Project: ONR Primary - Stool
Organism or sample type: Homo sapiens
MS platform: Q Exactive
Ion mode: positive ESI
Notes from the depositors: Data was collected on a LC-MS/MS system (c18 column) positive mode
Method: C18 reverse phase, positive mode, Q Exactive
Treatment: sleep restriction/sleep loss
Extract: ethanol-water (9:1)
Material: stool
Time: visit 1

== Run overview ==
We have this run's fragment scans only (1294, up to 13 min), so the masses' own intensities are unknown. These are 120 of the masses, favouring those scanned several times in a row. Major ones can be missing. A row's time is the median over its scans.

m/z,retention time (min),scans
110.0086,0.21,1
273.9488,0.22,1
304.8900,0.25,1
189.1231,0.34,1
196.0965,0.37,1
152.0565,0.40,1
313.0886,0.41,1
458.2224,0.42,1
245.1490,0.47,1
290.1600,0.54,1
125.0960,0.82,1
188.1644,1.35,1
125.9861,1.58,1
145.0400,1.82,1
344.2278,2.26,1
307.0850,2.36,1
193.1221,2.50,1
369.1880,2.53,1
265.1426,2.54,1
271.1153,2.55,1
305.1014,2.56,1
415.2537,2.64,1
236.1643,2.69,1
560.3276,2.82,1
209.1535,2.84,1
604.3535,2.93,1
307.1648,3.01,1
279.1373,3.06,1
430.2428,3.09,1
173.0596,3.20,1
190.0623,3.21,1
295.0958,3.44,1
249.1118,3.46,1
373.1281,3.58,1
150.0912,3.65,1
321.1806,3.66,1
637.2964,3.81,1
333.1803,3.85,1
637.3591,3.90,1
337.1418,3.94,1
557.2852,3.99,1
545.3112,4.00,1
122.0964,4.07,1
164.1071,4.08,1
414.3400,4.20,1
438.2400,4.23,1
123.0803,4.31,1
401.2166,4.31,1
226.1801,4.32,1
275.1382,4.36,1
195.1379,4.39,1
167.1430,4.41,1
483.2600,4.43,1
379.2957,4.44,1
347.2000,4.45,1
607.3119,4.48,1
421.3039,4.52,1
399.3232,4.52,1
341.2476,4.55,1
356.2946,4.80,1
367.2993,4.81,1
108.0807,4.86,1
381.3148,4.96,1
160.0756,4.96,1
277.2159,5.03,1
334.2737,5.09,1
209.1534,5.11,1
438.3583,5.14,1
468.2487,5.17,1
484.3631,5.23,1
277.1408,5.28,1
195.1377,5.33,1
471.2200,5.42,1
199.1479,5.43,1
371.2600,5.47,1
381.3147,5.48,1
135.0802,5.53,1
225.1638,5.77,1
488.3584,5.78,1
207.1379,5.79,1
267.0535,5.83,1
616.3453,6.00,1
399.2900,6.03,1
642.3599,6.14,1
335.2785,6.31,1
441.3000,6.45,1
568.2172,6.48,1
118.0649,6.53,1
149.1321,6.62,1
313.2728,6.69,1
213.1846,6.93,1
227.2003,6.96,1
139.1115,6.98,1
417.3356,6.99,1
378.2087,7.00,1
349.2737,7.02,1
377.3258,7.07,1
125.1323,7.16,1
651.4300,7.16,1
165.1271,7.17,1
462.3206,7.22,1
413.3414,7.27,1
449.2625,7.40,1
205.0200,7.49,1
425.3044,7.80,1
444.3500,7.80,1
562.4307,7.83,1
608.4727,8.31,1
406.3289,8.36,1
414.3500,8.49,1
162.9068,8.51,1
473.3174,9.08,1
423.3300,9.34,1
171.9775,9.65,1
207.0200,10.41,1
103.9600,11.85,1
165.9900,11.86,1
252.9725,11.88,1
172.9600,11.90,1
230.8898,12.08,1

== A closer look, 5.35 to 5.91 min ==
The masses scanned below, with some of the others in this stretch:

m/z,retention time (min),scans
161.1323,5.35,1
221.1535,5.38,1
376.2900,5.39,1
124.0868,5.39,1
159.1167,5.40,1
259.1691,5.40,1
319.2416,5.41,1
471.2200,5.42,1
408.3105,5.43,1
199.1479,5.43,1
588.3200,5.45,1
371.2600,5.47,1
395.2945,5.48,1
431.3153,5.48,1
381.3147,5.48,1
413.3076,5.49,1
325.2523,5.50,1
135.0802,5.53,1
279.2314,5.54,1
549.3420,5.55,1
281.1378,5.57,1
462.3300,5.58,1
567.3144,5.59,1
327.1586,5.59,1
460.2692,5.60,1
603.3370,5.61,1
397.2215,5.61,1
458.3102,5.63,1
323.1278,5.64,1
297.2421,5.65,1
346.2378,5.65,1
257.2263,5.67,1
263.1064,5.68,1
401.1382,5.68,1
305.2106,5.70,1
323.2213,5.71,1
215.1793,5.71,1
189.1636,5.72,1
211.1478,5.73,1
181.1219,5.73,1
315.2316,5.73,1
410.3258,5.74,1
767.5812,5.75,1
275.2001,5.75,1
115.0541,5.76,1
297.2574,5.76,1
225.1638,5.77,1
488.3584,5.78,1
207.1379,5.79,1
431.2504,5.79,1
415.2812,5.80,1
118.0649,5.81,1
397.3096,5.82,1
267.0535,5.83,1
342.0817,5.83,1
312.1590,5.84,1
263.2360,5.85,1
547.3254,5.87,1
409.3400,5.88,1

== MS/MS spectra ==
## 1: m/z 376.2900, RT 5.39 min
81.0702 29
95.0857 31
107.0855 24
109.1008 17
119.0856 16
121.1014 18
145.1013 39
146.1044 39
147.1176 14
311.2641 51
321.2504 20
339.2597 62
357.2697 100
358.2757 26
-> By mass alone: 145.1013 C11H13+, 121.1014 C9H13+, 119.0856 C9H11+, 109.1008 C8H13+, 107.0855 C8H11+, 95.0857 C7H11+, 81.0702 C6H9+.

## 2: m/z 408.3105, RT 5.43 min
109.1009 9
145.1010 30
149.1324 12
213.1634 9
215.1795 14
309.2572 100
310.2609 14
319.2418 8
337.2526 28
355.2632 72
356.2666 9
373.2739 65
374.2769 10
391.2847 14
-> Level 3: C24H38O4 | [M+NH4]+ | 12-Ketolithocholic acid or isomer | CC(CCC(=O)O)C1CCC2C3CCC4CC(O)CCC4(C)C3CC(=O)C12C.
Peak assignments: 109.1009 = C8H13+ | 145.1010 = C11H13+ | 149.1324 = C11H17+ | 213.1634 = C16H21+ | 215.1795 = C16H23+ (loss of C8H19NO4) | 309.2572 = C23H33+ | 337.2526 = C24H33O+ | 355.2632 = C24H35O2+ (loss of 2 H2O + NH3) | 373.2739 = C24H37O3+ (loss of H2O + NH3) | 391.2847 = C24H39O4+ (loss of NH3)

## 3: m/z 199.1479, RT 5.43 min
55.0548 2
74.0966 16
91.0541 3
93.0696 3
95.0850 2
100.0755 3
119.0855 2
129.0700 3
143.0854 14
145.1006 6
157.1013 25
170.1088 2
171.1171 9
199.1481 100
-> Best ion formula, uncertain: C15H19+.
Peak assignments: 55.0548 = C4H7+ (loss of C11H12) | 91.0541 = C7H7+ (loss of C8H12) | 93.0696 = C7H9+ (loss of C8H10) | 95.0850 = C7H11+ (loss of C8H8) | 119.0855 = C9H11+ (loss of C6H8) | 129.0700 = C10H9+ (loss of C5H10) | 143.0854 = C11H11+ (loss of C4H8) | 145.1006 = C11H13+ (loss of C4H6) | 157.1013 = C12H13+ (loss of C3H6) | 171.1171 = C13H15+ (loss of C2H4) | 199.1481 = C15H19+ precursor

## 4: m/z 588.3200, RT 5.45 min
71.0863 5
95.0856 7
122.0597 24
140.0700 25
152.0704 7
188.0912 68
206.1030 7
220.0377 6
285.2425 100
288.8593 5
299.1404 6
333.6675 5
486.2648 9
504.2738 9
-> By mass alone: 152.0704 C8H10NO2+, 122.0597 C7H8NO+, 95.0856 C7H11+.

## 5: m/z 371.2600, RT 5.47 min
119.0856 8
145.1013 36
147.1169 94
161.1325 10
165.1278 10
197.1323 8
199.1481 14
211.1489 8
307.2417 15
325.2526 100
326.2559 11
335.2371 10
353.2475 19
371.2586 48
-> By mass alone: 165.1278 C11H17O+, 161.1325 C12H17+, 147.1169 C11H15+, 145.1013 C11H13+, 119.0856 C9H11+.

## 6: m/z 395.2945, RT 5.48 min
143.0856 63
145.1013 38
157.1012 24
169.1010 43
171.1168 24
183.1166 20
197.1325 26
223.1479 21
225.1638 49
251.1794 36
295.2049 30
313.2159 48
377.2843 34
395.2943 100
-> Composition C27H39O2+; not identified further. Likely class: Steroids and steroid derivatives.
Peak assignments: 143.0856 = C11H11+ | 145.1013 = C11H13+ | 157.1012 = C12H13+ | 169.1010 = C13H13+ | 171.1168 = C13H15+ | 183.1166 = C14H15+ | 197.1325 = C15H17+ (loss of C12H22O2) | 223.1479 = C17H19+ (loss of C10H20O2) | 225.1638 = C17H21+ (loss of C10H18O2) | 251.1794 = C19H23+ (loss of C8H16O2) | 295.2049 = C21H27O+ (loss of C6H12O) | 313.2159 = C21H29O2+ (loss of C6H10) | 377.2843 = C27H37O+ (loss of H2O) | 395.2943 = C27H39O2+ precursor

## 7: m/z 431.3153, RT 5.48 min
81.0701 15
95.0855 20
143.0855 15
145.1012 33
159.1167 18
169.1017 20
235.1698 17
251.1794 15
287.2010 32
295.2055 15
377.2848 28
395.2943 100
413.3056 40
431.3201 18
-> Composition C27H43O4+; not identified further. Likely class: Steroids and steroid derivatives.
Peak assignments: 81.0701 = C6H9+ | 95.0855 = C7H11+ | 143.0855 = C11H11+ | 145.1012 = C11H13+ | 159.1167 = C12H15+ | 169.1017 = C13H13+ | 235.1698 = C15H23O2+ (loss of C12H20O2) | 287.2010 = C19H27O2+ (loss of C8H16O2) | 377.2848 = C27H37O+ (loss of 3 H2O) | 395.2943 = C27H39O2+ (loss of 2 H2O) | 413.3056 = C27H41O3+ (loss of H2O) | 431.3201 = C27H43O4+ precursor

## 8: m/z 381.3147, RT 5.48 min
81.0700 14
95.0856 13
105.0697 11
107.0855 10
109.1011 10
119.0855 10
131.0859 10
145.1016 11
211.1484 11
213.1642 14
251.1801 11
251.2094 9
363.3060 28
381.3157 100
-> Composition C27H41O+; not identified further. Likely class: Steroids and steroid derivatives.
Peak assignments: 81.0700 = C6H9+ | 95.0856 = C7H11+ | 105.0697 = C8H9+ | 107.0855 = C8H11+ | 109.1011 = C8H13+ | 119.0855 = C9H11+ | 131.0859 = C10H11+ | 145.1016 = C11H13+ | 211.1484 = C16H19+ (loss of C11H22O) | 213.1642 = C16H21+ (loss of C11H20O) | 251.1801 = C19H23+ (loss of C8H18O) | 381.3157 = C27H41O+ precursor
Ranked candidates: 1alpha,25-Dihydroxy-previtamin D3, CC1=C(C=CC2=CCCC3(C)C2CCC3C(C)CCCC(C)(C)O)CC(O)CC1O as [M+H-2H2O]+: 15% | CC(CCCC(C)(C)O)C1CCC2C3=CC=C4CC(O)CC(O)C4(C)C3CCC21C as [M+H-2H2O]+: 11% | 9,10-seco-5,7,10(19),22-cholestatetraene-1,3-diol, C=C1C(=CC=C2CCCC3(C)C2CCC3C(C)C=CCC(C)C)CC(O)CC1O as [M+H-H2O]+: 9% | Secalciferol, C=C1CCC(O)CC1=CC=C1CCCC2(C)C1CCC2C(C)CCC(O)C(C)(C)O as [M+H-2H2O]+: 5% | something else: 60%

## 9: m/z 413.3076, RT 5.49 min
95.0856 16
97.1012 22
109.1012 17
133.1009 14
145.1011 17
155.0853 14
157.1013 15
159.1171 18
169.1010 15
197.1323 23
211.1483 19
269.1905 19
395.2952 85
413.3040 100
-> By mass alone: 169.1010 C13H13+, 159.1171 C12H15+, 157.1013 C12H13+, 155.0853 C12H11+, 145.1011 C11H13+, 133.1009 C10H13+, 109.1012 C8H13+, 97.1012 C7H13+, 95.0856 C7H11+.

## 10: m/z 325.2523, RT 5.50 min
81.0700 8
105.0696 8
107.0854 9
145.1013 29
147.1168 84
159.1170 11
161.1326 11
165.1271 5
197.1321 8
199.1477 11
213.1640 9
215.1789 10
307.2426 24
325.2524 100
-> Composition C23H33O+; not identified further.
Peak assignments: 81.0700 = C6H9+ | 105.0696 = C8H9+ | 107.0854 = C8H11+ | 145.1013 = C11H13+ (loss of C12H20O) | 147.1168 = C11H15+ (loss of C12H18O) | 159.1170 = C12H15+ (loss of C11H18O) | 161.1326 = C12H17+ (loss of C11H16O) | 165.1271 = C11H17O+ (loss of C12H16) | 197.1321 = C15H17+ (loss of C8H16O) | 199.1477 = C15H19+ (loss of C8H14O) | 213.1640 = C16H21+ (loss of C7H12O) | 215.1789 = C16H23+ (loss of C7H10O) | 307.2426 = C23H31+ (loss of H2O) | 325.2524 = C23H33O+ precursor

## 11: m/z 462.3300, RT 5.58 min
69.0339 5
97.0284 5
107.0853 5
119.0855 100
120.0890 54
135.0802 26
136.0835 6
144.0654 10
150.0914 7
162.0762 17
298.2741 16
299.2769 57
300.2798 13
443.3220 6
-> By mass alone: 162.0762 C6H12NO4+, 150.0914 C9H12NO+, 144.0654 C6H10NO3+, 135.0802 C9H11O+, 119.0855 C9H11+, 69.0339 C4H5O+.

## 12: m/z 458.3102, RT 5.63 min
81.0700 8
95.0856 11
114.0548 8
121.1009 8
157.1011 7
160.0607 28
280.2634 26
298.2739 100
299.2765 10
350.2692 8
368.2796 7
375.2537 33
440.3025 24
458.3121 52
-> Best ion formula, uncertain: C24H44NO7+.
Peak assignments: 81.0700 = C6H9+ | 95.0856 = C7H11+ | 114.0548 = C5H8NO2+ | 121.1009 = C9H13+ | 157.1011 = C12H13+ | 160.0607 = C6H10NO4+ | 280.2634 = C18H34NO+ (loss of C6H10O6) | 298.2739 = C18H36NO2+ (loss of C6H8O5) | 350.2692 = C21H36NO3+ (loss of C3H8O4) | 368.2796 = C21H38NO4+ (loss of C3H6O3) | 375.2537 = C23H35O4+ | 458.3121 = C24H44NO7+ precursor

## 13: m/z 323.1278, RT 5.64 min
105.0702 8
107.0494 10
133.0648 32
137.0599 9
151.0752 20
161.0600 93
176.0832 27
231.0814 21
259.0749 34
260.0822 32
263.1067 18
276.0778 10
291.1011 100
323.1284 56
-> Composition C20H19O4+; not identified further.
Peak assignments: 105.0702 = C8H9+ | 107.0494 = C7H7O+ | 133.0648 = C9H9O+ (loss of C11H10O3) | 137.0599 = C8H9O2+ (loss of C12H10O2) | 151.0752 = C9H11O2+ (loss of C11H8O2) | 161.0600 = C10H9O2+ (loss of C10H10O2) | 176.0832 = C11H12O2+• | 231.0814 = C17H11O+ (loss of C3H8O3) | 259.0749 = C18H11O2+ | 260.0822 = C18H12O2+• | 263.1067 = C18H15O2+ (loss of C2H4O2) | 276.0778 = C18H12O3+• | 291.1011 = C19H15O3+ (loss of CH4O) | 323.1284 = C20H19O4+ precursor

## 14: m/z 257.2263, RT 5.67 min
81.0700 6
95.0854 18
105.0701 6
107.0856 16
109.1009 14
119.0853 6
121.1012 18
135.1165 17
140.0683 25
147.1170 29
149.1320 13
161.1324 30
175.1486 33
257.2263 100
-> Composition C19H29+; not identified further.
Peak assignments: 81.0700 = C6H9+ (loss of C13H20) | 95.0854 = C7H11+ (loss of C12H18) | 105.0701 = C8H9+ (loss of C11H20) | 107.0856 = C8H11+ (loss of C11H18) | 109.1009 = C8H13+ (loss of C11H16) | 119.0853 = C9H11+ (loss of C10H18) | 121.1012 = C9H13+ (loss of C10H16) | 135.1165 = C10H15+ (loss of C9H14) | 147.1170 = C11H15+ (loss of C8H14) | 149.1320 = C11H17+ (loss of C8H12) | 161.1324 = C12H17+ (loss of C7H12) | 175.1486 = C13H19+ (loss of C6H10) | 257.2263 = C19H29+ precursor
Ranked candidates: Androstane-3,17-diol, CC12CCC3C(CCC4CC(O)CCC43C)C1CCC2O as [M+H-2H2O]+: 8% | CC12CCCC1C1CC=C3CC(O)CCC3(C)C1CC2 as [M+H-H2O]+: 8% | CC12CCCC=C1CCC1C2CCC2(C)C(O)CCC12 as [M+H-H2O]+: 8% | something else: 76%

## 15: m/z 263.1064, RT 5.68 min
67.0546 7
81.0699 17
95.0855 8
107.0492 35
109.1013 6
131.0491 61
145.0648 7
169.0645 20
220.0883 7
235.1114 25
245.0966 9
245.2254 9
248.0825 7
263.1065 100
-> Composition C18H15O2+; not identified further.
Peak assignments: 67.0546 = C5H7+ (loss of C13H8O2) | 81.0699 = C6H9+ (loss of C12H6O2) | 107.0492 = C7H7O+ (loss of C11H8O) | 131.0491 = C9H7O+ (loss of C9H8O) | 145.0648 = C10H9O+ (loss of C8H6O) | 169.0645 = C12H9O+ (loss of C6H6O) | 220.0883 = C16H12O+• | 235.1114 = C17H15O+ (loss of CO) | 245.0966 = C18H13O+ (loss of H2O) | 248.0825 = C17H12O2+• | 263.1065 = C18H15O2+ precursor

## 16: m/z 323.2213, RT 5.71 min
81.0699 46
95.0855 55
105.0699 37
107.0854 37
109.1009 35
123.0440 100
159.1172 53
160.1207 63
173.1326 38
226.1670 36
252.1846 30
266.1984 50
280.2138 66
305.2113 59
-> Composition C19H31O4+; not identified further.
Peak assignments: 81.0699 = C6H9+ | 95.0855 = C7H11+ | 105.0699 = C8H9+ | 107.0854 = C8H11+ | 109.1009 = C8H13+ | 123.0440 = C7H7O2+ | 159.1172 = C12H15+ (loss of C7H16O4) | 173.1326 = C13H17+ (loss of C6H14O4) | 305.2113 = C19H29O3+ (loss of H2O)

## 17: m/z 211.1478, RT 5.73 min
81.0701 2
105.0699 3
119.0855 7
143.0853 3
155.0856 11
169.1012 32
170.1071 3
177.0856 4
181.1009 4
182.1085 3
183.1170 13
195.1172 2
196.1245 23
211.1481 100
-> Composition C16H19+; not identified further.
Peak assignments: 81.0701 = C6H9+ (loss of C10H10) | 105.0699 = C8H9+ (loss of C8H10) | 119.0855 = C9H11+ (loss of C7H8) | 143.0853 = C11H11+ (loss of C5H8) | 155.0856 = C12H11+ (loss of C4H8) | 169.1012 = C13H13+ (loss of C3H6) | 181.1009 = C14H13+ (loss of C2H6) | 182.1085 = C14H14+• | 183.1170 = C14H15+ (loss of C2H4) | 195.1172 = C15H15+ (loss of CH4) | 196.1245 = C15H16+• | 211.1481 = C16H19+ precursor

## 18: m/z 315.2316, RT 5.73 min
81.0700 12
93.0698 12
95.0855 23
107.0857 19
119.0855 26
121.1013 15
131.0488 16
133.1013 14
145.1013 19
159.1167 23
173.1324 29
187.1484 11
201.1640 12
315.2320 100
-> By mass alone: 173.1324 C13H17+, 159.1167 C12H15+, 145.1013 C11H13+, 133.1013 C10H13+, 121.1013 C9H13+, 119.0855 C9H11+, 107.0857 C8H11+, 95.0855 C7H11+, 93.0698 C7H9+, 81.0700 C6H9+.

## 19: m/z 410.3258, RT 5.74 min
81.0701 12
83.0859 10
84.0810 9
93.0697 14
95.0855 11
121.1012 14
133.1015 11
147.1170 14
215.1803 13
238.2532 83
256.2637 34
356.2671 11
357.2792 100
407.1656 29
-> Composition C24H44NO4+; not identified further. Likely class: Steroids and steroid derivatives.
Peak assignments: 81.0701 = C6H9+ | 83.0859 = C6H11+ | 93.0697 = C7H9+ | 95.0855 = C7H11+ | 121.1012 = C9H13+ | 133.1015 = C10H13+ | 147.1170 = C11H15+ | 215.1803 = C16H23+ | 238.2532 = C16H32N+ (loss of C8H12O4) | 256.2637 = C16H34NO+ (loss of C8H10O3) | 357.2792 = C24H37O2+ (loss of 2 H2O + NH3)

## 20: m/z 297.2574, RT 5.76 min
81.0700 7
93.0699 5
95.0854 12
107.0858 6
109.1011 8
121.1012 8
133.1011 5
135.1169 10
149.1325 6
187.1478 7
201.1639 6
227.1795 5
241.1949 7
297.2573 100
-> Composition C22H33+; not identified further.
Peak assignments: 81.0700 = C6H9+ | 93.0699 = C7H9+ | 95.0854 = C7H11+ | 107.0858 = C8H11+ (loss of C14H22) | 109.1011 = C8H13+ (loss of C14H20) | 121.1012 = C9H13+ (loss of C13H20) | 133.1011 = C10H13+ (loss of C12H20) | 135.1169 = C10H15+ (loss of C12H18) | 149.1325 = C11H17+ (loss of C11H16) | 187.1478 = C14H19+ (loss of C8H14) | 201.1639 = C15H21+ (loss of C7H12) | 227.1795 = C17H23+ (loss of C5H10) | 241.1949 = C18H25+ (loss of C4H8) | 297.2573 = C22H33+ precursor

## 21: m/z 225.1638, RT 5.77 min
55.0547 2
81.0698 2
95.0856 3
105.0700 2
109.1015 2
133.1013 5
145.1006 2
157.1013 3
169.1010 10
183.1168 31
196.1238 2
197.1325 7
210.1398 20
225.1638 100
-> Composition C17H21+; not identified further.
Peak assignments: 55.0547 = C4H7+ (loss of C13H14) | 81.0698 = C6H9+ (loss of C11H12) | 95.0856 = C7H11+ (loss of C10H10) | 105.0700 = C8H9+ (loss of C9H12) | 109.1015 = C8H13+ (loss of C9H8) | 133.1013 = C10H13+ (loss of C7H8) | 145.1006 = C11H13+ (loss of C6H8) | 157.1013 = C12H13+ (loss of C5H8) | 169.1010 = C13H13+ (loss of C4H8) | 183.1168 = C14H15+ (loss of C3H6) | 197.1325 = C15H17+ (loss of C2H4) | 210.1398 = C16H18+• | 225.1638 = C17H21+ precursor

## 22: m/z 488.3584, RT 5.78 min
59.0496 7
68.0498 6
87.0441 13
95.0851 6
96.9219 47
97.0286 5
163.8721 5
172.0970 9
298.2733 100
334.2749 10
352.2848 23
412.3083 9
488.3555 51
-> By mass alone: 172.0970 C8H14NO3+, 97.0286 C5H5O2+, 95.0851 C7H11+, 87.0441 C4H7O2+, 68.0498 C4H6N+, 59.0496 C3H7O+.

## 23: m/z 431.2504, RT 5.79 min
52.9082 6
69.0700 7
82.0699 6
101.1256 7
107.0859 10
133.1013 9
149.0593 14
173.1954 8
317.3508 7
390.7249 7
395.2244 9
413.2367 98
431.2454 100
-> By mass alone: 133.1013 C10H13+, 107.0859 C8H11+, 69.0700 C5H9+.

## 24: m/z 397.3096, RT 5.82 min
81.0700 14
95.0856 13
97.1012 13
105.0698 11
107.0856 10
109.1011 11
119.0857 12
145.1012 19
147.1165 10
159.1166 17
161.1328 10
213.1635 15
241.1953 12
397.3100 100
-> Composition C27H41O2+; not identified further. Likely class: Steroids and steroid derivatives.
Peak assignments: 81.0700 = C6H9+ | 95.0856 = C7H11+ | 97.1012 = C7H13+ | 105.0698 = C8H9+ | 107.0856 = C8H11+ | 109.1011 = C8H13+ | 119.0857 = C9H11+ | 145.1012 = C11H13+ | 147.1165 = C11H15+ | 159.1166 = C12H15+ | 161.1328 = C12H17+ | 213.1635 = C16H21+ (loss of C11H20O2) | 241.1953 = C18H25+ (loss of C9H16O2) | 397.3100 = C27H41O2+ precursor

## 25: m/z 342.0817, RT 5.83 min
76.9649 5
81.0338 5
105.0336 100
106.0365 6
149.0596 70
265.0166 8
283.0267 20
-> Candidate ion formulas, none certain: C14H16NO9+, score 0.83. Under C14H16NO9+: assigned product ions: 149.0596 C9H9O2+, 105.0336 C7H5O+, 81.0338 C5H5O+.

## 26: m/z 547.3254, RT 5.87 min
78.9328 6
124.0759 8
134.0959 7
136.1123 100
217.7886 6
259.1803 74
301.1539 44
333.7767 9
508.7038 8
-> Ion C32H43N4O4+, likely [M+H]+ of C32H42N4O4; structure open.
Peak assignments: 124.0759 = C7H10NO+ | 134.0959 = C9H12N+ | 136.1123 = C9H14N+ | 259.1803 = C16H23N2O+ | 301.1539 = C17H21N2O3+

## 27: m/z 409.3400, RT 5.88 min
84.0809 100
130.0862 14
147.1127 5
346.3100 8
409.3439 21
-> Ion C24H45N2O3+, likely [M+H]+ of C24H44N2O3; structure open. Likely class: Carboxylic acids and derivatives.
Peak assignments: 84.0809 = C5H10N+ | 130.0862 = C6H12NO2+ | 147.1127 = C6H15N2O2+ | 346.3100 = C23H40NO+ (loss of CH5NO2) | 409.3439 = C24H45N2O3+ precursor

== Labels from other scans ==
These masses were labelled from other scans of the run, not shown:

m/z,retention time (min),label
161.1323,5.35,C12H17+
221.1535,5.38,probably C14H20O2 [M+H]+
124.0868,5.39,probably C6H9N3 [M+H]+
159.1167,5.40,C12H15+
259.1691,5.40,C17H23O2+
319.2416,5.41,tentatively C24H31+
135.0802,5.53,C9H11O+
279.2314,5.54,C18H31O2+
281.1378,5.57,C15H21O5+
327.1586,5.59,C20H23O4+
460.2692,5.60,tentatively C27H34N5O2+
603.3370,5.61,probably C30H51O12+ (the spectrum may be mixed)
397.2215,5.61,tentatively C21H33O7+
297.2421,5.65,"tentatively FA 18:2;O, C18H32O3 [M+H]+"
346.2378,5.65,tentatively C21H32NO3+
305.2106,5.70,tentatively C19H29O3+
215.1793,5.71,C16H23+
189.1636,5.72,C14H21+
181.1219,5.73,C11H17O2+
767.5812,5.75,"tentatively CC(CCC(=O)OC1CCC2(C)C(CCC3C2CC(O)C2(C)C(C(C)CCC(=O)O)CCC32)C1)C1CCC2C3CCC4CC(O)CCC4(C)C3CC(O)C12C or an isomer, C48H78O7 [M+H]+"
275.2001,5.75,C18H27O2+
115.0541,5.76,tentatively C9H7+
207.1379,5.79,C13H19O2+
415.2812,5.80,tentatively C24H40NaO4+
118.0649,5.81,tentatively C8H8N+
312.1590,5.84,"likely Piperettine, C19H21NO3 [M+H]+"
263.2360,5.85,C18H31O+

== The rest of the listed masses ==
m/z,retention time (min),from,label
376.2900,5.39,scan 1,unknown
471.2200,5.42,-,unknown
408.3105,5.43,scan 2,"tentatively 12-Ketolithocholic acid or an isomer, C24H38O4 [M+NH4]+"
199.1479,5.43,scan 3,tentatively C15H19+
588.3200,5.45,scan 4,unknown
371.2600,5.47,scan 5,unknown
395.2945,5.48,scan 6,C27H39O2+
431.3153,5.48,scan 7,C27H43O4+
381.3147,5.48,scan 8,C27H41O+
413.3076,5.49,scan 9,unknown
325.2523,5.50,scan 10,C23H33O+
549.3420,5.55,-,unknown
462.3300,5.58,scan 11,unknown
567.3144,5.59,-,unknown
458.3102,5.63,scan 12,tentatively C24H44NO7+
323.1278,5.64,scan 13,C20H19O4+
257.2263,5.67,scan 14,C19H29+
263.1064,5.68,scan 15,C18H15O2+
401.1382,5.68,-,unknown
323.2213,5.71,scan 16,C19H31O4+
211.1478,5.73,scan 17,C16H19+
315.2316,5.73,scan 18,unknown
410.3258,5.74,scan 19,C24H44NO4+
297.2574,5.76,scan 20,C22H33+
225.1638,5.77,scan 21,C17H21+
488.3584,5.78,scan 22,unknown
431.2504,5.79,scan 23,unknown
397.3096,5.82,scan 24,C27H41O2+
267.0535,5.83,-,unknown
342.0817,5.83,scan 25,unknown
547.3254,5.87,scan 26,probably C32H42N4O4 [M+H]+
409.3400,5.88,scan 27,probably C24H44N2O3 [M+H]+